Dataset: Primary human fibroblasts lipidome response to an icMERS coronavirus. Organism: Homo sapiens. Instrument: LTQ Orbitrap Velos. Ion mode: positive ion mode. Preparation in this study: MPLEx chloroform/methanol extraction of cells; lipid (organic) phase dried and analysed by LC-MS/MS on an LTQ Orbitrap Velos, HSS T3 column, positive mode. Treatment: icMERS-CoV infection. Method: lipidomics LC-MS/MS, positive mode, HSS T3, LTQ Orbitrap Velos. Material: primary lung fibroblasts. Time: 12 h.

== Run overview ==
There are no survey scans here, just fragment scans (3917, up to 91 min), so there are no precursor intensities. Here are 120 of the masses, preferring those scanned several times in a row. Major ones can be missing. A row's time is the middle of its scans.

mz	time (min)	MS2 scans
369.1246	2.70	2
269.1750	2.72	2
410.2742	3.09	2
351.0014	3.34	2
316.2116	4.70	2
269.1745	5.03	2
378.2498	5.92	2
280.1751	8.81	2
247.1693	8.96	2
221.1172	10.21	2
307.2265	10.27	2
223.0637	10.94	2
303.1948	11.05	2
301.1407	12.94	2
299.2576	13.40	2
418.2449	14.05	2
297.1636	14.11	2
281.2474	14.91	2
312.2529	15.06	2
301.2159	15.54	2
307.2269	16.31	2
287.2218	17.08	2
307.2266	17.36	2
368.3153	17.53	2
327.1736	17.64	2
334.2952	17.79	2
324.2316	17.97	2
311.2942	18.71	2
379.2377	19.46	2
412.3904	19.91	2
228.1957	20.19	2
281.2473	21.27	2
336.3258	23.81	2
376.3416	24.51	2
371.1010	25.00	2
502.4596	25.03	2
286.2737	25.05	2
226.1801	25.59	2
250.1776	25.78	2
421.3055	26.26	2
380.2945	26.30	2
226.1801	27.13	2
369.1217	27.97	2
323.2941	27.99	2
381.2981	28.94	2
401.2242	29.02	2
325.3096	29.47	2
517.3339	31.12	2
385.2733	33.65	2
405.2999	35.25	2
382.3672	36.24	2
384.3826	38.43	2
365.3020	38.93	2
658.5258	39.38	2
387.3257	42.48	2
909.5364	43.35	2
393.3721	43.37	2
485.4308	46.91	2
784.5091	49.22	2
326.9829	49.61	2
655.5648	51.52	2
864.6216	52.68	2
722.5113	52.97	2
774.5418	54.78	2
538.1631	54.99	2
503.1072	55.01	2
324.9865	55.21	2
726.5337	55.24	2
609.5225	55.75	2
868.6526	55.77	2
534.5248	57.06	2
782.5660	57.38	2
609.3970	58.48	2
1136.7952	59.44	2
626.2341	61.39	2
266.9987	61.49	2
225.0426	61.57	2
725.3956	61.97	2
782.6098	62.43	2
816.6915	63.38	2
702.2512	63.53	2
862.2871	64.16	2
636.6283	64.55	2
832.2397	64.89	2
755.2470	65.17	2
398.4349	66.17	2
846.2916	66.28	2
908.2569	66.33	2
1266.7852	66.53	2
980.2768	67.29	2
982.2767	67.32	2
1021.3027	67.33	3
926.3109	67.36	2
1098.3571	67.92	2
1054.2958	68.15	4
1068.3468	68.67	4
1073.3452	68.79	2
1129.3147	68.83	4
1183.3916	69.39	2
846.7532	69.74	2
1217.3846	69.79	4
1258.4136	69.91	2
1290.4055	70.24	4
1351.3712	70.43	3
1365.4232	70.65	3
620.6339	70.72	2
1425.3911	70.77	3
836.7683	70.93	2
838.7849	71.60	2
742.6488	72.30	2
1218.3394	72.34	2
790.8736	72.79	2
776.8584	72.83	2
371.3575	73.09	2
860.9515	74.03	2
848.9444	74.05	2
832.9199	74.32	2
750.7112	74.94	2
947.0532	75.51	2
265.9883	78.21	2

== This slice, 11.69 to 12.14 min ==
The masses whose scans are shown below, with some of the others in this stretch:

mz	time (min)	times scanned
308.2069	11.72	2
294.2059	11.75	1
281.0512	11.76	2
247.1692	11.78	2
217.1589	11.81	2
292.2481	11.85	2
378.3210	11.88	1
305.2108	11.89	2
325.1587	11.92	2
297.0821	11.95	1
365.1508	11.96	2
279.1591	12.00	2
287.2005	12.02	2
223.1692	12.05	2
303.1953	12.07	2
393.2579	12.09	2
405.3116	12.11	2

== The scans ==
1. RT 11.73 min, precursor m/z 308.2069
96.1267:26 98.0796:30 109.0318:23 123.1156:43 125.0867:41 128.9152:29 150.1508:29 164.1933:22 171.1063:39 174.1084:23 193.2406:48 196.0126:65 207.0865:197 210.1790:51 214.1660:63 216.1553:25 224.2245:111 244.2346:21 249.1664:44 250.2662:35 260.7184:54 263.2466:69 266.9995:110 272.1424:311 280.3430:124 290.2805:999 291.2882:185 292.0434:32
Ion formula probably C14H30NO6+. Another ion of the same compound would help confirm this. Much of the strong signal is not assigned to this ion.

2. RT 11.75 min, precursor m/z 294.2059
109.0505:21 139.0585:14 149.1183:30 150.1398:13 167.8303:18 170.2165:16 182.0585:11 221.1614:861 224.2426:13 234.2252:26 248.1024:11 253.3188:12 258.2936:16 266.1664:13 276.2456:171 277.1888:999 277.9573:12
Ion formula probably C17H28NO3+. A better scan would help confirm this. Much of the strong signal is not assigned to this ion.

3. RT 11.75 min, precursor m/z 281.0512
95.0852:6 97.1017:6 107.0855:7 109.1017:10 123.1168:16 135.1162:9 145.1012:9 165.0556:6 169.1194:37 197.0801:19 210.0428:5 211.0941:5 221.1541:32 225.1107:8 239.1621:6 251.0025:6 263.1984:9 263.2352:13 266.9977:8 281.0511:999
Not annotated.

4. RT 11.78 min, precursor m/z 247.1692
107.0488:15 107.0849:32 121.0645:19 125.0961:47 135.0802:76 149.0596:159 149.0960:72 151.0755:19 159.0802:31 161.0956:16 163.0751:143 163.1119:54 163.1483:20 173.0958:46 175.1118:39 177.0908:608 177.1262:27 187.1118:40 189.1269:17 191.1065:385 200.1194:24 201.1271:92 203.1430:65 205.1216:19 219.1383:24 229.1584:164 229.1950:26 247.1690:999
Composition C16H23O2+; not identified further.
Peak formulas, by exact mass: 107.0849 = C8H11+ loss of C8H12O2 | 125.0961 = C8H13O+ loss of C8H10O | 135.0802 = C9H11O+ loss of C7H12O | 149.0596 = C9H9O2+ loss of C7H14 | 149.0960 = C10H13O+ loss of C6H10O | 159.0802 = C11H11O+ loss of C5H12O | 163.0751 = C10H11O2+ loss of C6H12 | 163.1119 = C11H15O+ loss of C5H8O | 173.0958 = C12H13O+ loss of C4H10O | 175.1118 = C12H15O+ loss of C4H8O | 177.0908 = C11H13O2+ loss of C5H10 | 187.1118 = C13H15O+ loss of C3H8O | 191.1065 = C12H15O2+ loss of C4H8 | 201.1271 = C14H17O+ loss of C2H6O | 203.1430 = C14H19O+ loss of C2H4O | 219.1383 = C14H19O2+ loss of C2H4 | 229.1584 = C16H21O+ loss of H2O | 247.1690 = C16H23O2+ (precursor)

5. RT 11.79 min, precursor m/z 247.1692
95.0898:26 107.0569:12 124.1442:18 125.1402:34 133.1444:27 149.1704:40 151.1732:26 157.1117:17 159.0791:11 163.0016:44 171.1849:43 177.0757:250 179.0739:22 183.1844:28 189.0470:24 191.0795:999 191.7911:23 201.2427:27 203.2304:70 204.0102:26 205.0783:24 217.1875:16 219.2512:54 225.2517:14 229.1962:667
Composition C16H23O2+; not identified further. A better scan would help confirm this. Much of the strong signal is not assigned to this ion.

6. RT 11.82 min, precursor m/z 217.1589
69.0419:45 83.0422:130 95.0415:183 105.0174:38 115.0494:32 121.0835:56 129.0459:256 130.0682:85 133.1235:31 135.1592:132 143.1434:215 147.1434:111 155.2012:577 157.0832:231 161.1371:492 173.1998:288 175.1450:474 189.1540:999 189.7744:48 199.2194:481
Composition C15H21O+; not identified further. A better scan would help confirm this. Much of the strong signal is not assigned to this ion.

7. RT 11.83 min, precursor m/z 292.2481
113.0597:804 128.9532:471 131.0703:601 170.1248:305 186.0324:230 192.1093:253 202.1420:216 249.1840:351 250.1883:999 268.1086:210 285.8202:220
No annotation.

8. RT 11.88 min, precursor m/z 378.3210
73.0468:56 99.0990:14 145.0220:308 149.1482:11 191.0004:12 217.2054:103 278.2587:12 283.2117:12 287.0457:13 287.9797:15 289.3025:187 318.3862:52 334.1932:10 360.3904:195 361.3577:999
Ion formula probably C20H44NO5+. A better scan would help confirm this. Much of the strong signal is not assigned to this ion.

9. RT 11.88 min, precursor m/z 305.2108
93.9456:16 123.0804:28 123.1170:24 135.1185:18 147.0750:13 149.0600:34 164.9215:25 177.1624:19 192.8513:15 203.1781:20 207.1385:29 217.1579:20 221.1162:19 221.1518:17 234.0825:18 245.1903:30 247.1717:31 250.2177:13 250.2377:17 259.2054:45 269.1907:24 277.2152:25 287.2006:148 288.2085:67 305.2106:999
Composition C19H29O3+; not identified further.
Peak formulas, by exact mass: 123.0804 = C8H11O+ loss of C11H18O2 | 123.1170 = C9H15+ loss of C10H14O3 | 149.0600 = C9H9O2+ loss of C10H20O | 207.1385 = C13H19O2+ loss of C6H10O | 217.1579 = C15H21O+ loss of C4H8O2 | 221.1162 = C13H17O3+ loss of C6H12 | 245.1903 = C17H25O+ loss of C2H4O2 | 259.2054 = C18H27O+ loss of CH2O2 | 269.1907 = C19H25O+ loss of 2 H2O | 277.2152 = C18H29O2+ loss of CO | 287.2006 = C19H27O2+ loss of H2O | 288.2085 = C19H28O2+• | 305.2106 = C19H29O3+ (precursor)

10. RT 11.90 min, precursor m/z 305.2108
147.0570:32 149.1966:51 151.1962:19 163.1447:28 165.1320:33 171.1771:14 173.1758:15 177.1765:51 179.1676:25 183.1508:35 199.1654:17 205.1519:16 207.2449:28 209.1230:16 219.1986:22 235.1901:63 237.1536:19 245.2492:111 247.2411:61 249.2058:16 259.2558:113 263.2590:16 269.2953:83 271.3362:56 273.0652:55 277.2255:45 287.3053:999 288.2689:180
Composition C19H29O3+; not identified further. A better scan would help confirm this. Much of the strong signal is not assigned to this ion.

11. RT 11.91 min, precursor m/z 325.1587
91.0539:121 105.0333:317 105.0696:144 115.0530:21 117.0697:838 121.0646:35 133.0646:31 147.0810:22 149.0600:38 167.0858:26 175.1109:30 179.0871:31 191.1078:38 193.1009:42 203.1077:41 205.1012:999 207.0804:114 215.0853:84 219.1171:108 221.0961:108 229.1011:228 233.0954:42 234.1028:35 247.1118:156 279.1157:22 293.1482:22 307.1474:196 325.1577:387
Composition C24H21O+; not identified further.
Peak formulas, by exact mass: 91.0539 = C7H7+ | 105.0333 = C7H5O+ | 105.0696 = C8H9+ | 117.0697 = C9H9+ | 193.1009 = C15H13+ loss of C9H8O | 205.1012 = C16H13+ loss of C8H8O | 207.0804 = C15H11O+ loss of C9H10 | 215.0853 = C17H11+ loss of C7H10O | 219.1171 = C17H15+ loss of C7H6O | 221.0961 = C16H13O+ loss of C8H8 | 229.1011 = C18H13+ loss of C6H8O | 233.0954 = C17H13O+ loss of C7H8 | 247.1118 = C18H15O+ loss of C6H6 | 307.1474 = C24H19+ loss of H2O | 325.1577 = C24H21O+ (precursor)

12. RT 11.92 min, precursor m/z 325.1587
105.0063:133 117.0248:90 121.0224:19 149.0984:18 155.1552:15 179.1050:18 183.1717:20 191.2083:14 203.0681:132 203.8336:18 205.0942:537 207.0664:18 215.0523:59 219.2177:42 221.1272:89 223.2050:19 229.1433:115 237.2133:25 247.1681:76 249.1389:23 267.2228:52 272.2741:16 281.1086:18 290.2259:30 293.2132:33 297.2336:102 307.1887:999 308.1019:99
Composition C24H21O+; not identified further. A better scan would help confirm this. Much of the strong signal is not assigned to this ion.

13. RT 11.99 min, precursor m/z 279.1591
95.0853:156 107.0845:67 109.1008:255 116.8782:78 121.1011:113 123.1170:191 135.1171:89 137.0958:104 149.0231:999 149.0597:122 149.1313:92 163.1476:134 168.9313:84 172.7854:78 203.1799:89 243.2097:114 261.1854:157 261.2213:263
Likely formula C16H22O4 ([M+H]+, ion C16H23O4+). Likely class: Benzene and substituted derivatives.
Peak formulas, by exact mass: 95.0853 = C7H11+ loss of C9H12O4 | 107.0845 = C8H11+ loss of C8H12O4 | 109.1008 = C8H13+ loss of C8H10O4 | 121.1011 = C9H13+ loss of C7H10O4 | 123.1170 = C9H15+ loss of C7H8O4 | 135.1171 = C10H15+ loss of C6H8O4 | 137.0958 = C9H13O+ loss of C7H10O3 | 149.0231 = C8H5O3+ loss of C8H18O | 149.0597 = C9H9O2+ loss of C7H14O2 | 149.1313 = C11H17+ loss of C5H6O4 | 163.1476 = C12H19+ loss of C4H4O4

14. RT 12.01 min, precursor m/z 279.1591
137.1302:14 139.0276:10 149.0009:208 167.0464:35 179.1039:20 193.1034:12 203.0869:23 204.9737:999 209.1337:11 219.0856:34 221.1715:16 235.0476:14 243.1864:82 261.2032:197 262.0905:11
Composition C16H23O4+; not identified further. A better scan would help confirm this. Much of the strong signal is not assigned to this ion.

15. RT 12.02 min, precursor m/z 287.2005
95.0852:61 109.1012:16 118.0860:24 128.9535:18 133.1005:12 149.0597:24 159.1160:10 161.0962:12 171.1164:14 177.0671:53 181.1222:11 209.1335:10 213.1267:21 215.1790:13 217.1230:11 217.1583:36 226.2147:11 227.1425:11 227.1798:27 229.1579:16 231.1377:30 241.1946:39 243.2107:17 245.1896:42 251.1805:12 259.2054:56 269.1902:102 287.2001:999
Composition C19H27O2+; not identified further.
Peak formulas, by exact mass: 95.0852 = C7H11+ loss of C12H16O2 | 109.1012 = C8H13+ loss of C11H14O2 | 133.1005 = C10H13+ loss of C9H14O2 | 149.0597 = C9H9O2+ loss of C10H18 | 159.1160 = C12H15+ loss of C7H12O2 | 161.0962 = C11H13O+ loss of C8H14O | 171.1164 = C13H15+ loss of C6H12O2 | 181.1222 = C11H17O2+ loss of C8H10 | 213.1267 = C15H17O+ loss of C4H10O | 215.1790 = C16H23+ loss of C3H4O2 | 217.1230 = C14H17O2+ loss of C5H10 | 217.1583 = C15H21O+ loss of C4H6O | 227.1425 = C16H19O+ loss of C3H8O | 227.1798 = C17H23+ loss of C2H4O2 | 229.1579 = C16H21O+ loss of C3H6O | 231.1377 = C15H19O2+ loss of C4H8 | 241.1946 = C18H25+ loss of CH2O2 | 243.2107 = C18H27+ loss of CO2 | 245.1896 = C17H25O+ loss of C2H2O | 259.2054 = C18H27O+ loss of CO | 269.1902 = C19H25O+ loss of H2O | 287.2001 = C19H27O2+ (precursor)

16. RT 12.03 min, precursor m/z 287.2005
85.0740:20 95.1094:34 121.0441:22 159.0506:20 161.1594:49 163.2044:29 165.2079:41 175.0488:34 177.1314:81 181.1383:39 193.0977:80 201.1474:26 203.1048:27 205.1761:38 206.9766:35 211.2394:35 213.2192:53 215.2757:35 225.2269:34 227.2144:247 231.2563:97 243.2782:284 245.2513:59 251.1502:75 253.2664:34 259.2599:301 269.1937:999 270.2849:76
Ion formula probably C19H27O2+.

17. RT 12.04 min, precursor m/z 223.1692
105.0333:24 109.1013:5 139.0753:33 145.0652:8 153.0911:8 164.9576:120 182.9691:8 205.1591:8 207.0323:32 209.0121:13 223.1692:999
Ion formula probably C14H23O2+.

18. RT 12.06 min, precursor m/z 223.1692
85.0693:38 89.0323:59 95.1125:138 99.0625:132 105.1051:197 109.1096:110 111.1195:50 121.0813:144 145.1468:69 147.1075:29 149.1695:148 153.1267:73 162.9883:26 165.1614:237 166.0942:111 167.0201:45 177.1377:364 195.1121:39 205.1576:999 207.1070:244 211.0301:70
Ion formula probably C14H23O2+. Much of the strong signal is not assigned to this ion.

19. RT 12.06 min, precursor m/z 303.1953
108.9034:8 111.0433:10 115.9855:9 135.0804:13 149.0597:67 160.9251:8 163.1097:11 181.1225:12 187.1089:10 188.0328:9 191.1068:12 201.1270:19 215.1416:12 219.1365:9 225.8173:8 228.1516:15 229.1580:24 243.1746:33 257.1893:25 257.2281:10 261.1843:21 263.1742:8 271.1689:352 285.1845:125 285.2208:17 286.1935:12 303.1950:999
Composition C19H27O3+; not identified further.
Peak formulas, by exact mass: 149.0597 = C9H9O2+ loss of C10H18O | 201.1270 = C14H17O+ loss of C5H10O2 | 229.1580 = C16H21O+ loss of C3H6O2 | 243.1746 = C17H23O+ loss of C2H4O2 | 257.1893 = C18H25O+ loss of CH2O2 | 261.1843 = C17H25O2+ loss of C2H2O | 271.1689 = C18H23O2+ loss of CH4O | 285.1845 = C19H25O2+ loss of H2O | 303.1950 = C19H27O3+ (precursor)

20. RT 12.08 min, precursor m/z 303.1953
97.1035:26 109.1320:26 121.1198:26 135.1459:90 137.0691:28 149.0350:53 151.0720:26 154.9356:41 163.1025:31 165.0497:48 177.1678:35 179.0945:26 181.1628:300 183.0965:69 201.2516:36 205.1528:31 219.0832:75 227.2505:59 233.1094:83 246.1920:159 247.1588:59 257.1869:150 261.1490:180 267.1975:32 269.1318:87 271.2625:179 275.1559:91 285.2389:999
Composition C19H27O3+; not identified further. A better scan would help confirm this. Much of the strong signal is not assigned to this ion.

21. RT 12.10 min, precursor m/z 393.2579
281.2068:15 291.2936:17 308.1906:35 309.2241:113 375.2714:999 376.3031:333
Ion formula probably C21H34N3O4+. What was isolated is the M+1 isotope of that ion.

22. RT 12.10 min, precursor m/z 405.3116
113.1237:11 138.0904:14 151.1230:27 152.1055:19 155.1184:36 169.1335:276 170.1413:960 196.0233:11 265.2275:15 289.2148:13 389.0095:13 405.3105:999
Low-mass fragments fit 169.1335 C9H17N2O+. Formula candidates: C24H41N2O3+, score 0.59. If right, neutral C24H40N2O3, [M+H]+.

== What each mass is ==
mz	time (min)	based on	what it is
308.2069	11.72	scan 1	tentatively C14H30NO6+ (the spectrum may be mixed)
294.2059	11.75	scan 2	tentatively C17H28NO3+ (the spectrum may be mixed)
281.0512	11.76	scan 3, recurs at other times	unassigned (perhaps background, or a peak's tail)
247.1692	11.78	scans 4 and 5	C16H23O2+
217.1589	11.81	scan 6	probably C15H21O+ (the spectrum may be mixed)
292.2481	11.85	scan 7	unassigned
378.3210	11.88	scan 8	tentatively C20H44NO5+ (the spectrum may be mixed)
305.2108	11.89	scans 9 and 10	C19H29O3+
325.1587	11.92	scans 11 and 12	C24H21O+
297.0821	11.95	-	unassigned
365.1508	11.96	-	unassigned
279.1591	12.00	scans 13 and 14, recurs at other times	probably C16H22O4 [M+H]+ (perhaps background, or a peak's tail)
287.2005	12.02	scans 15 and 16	C19H27O2+
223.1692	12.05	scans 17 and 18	tentatively C14H23O2+
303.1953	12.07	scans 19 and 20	C19H27O3+
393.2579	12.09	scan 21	perhaps an isotope peak of C21H34N3O4+
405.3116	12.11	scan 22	unassigned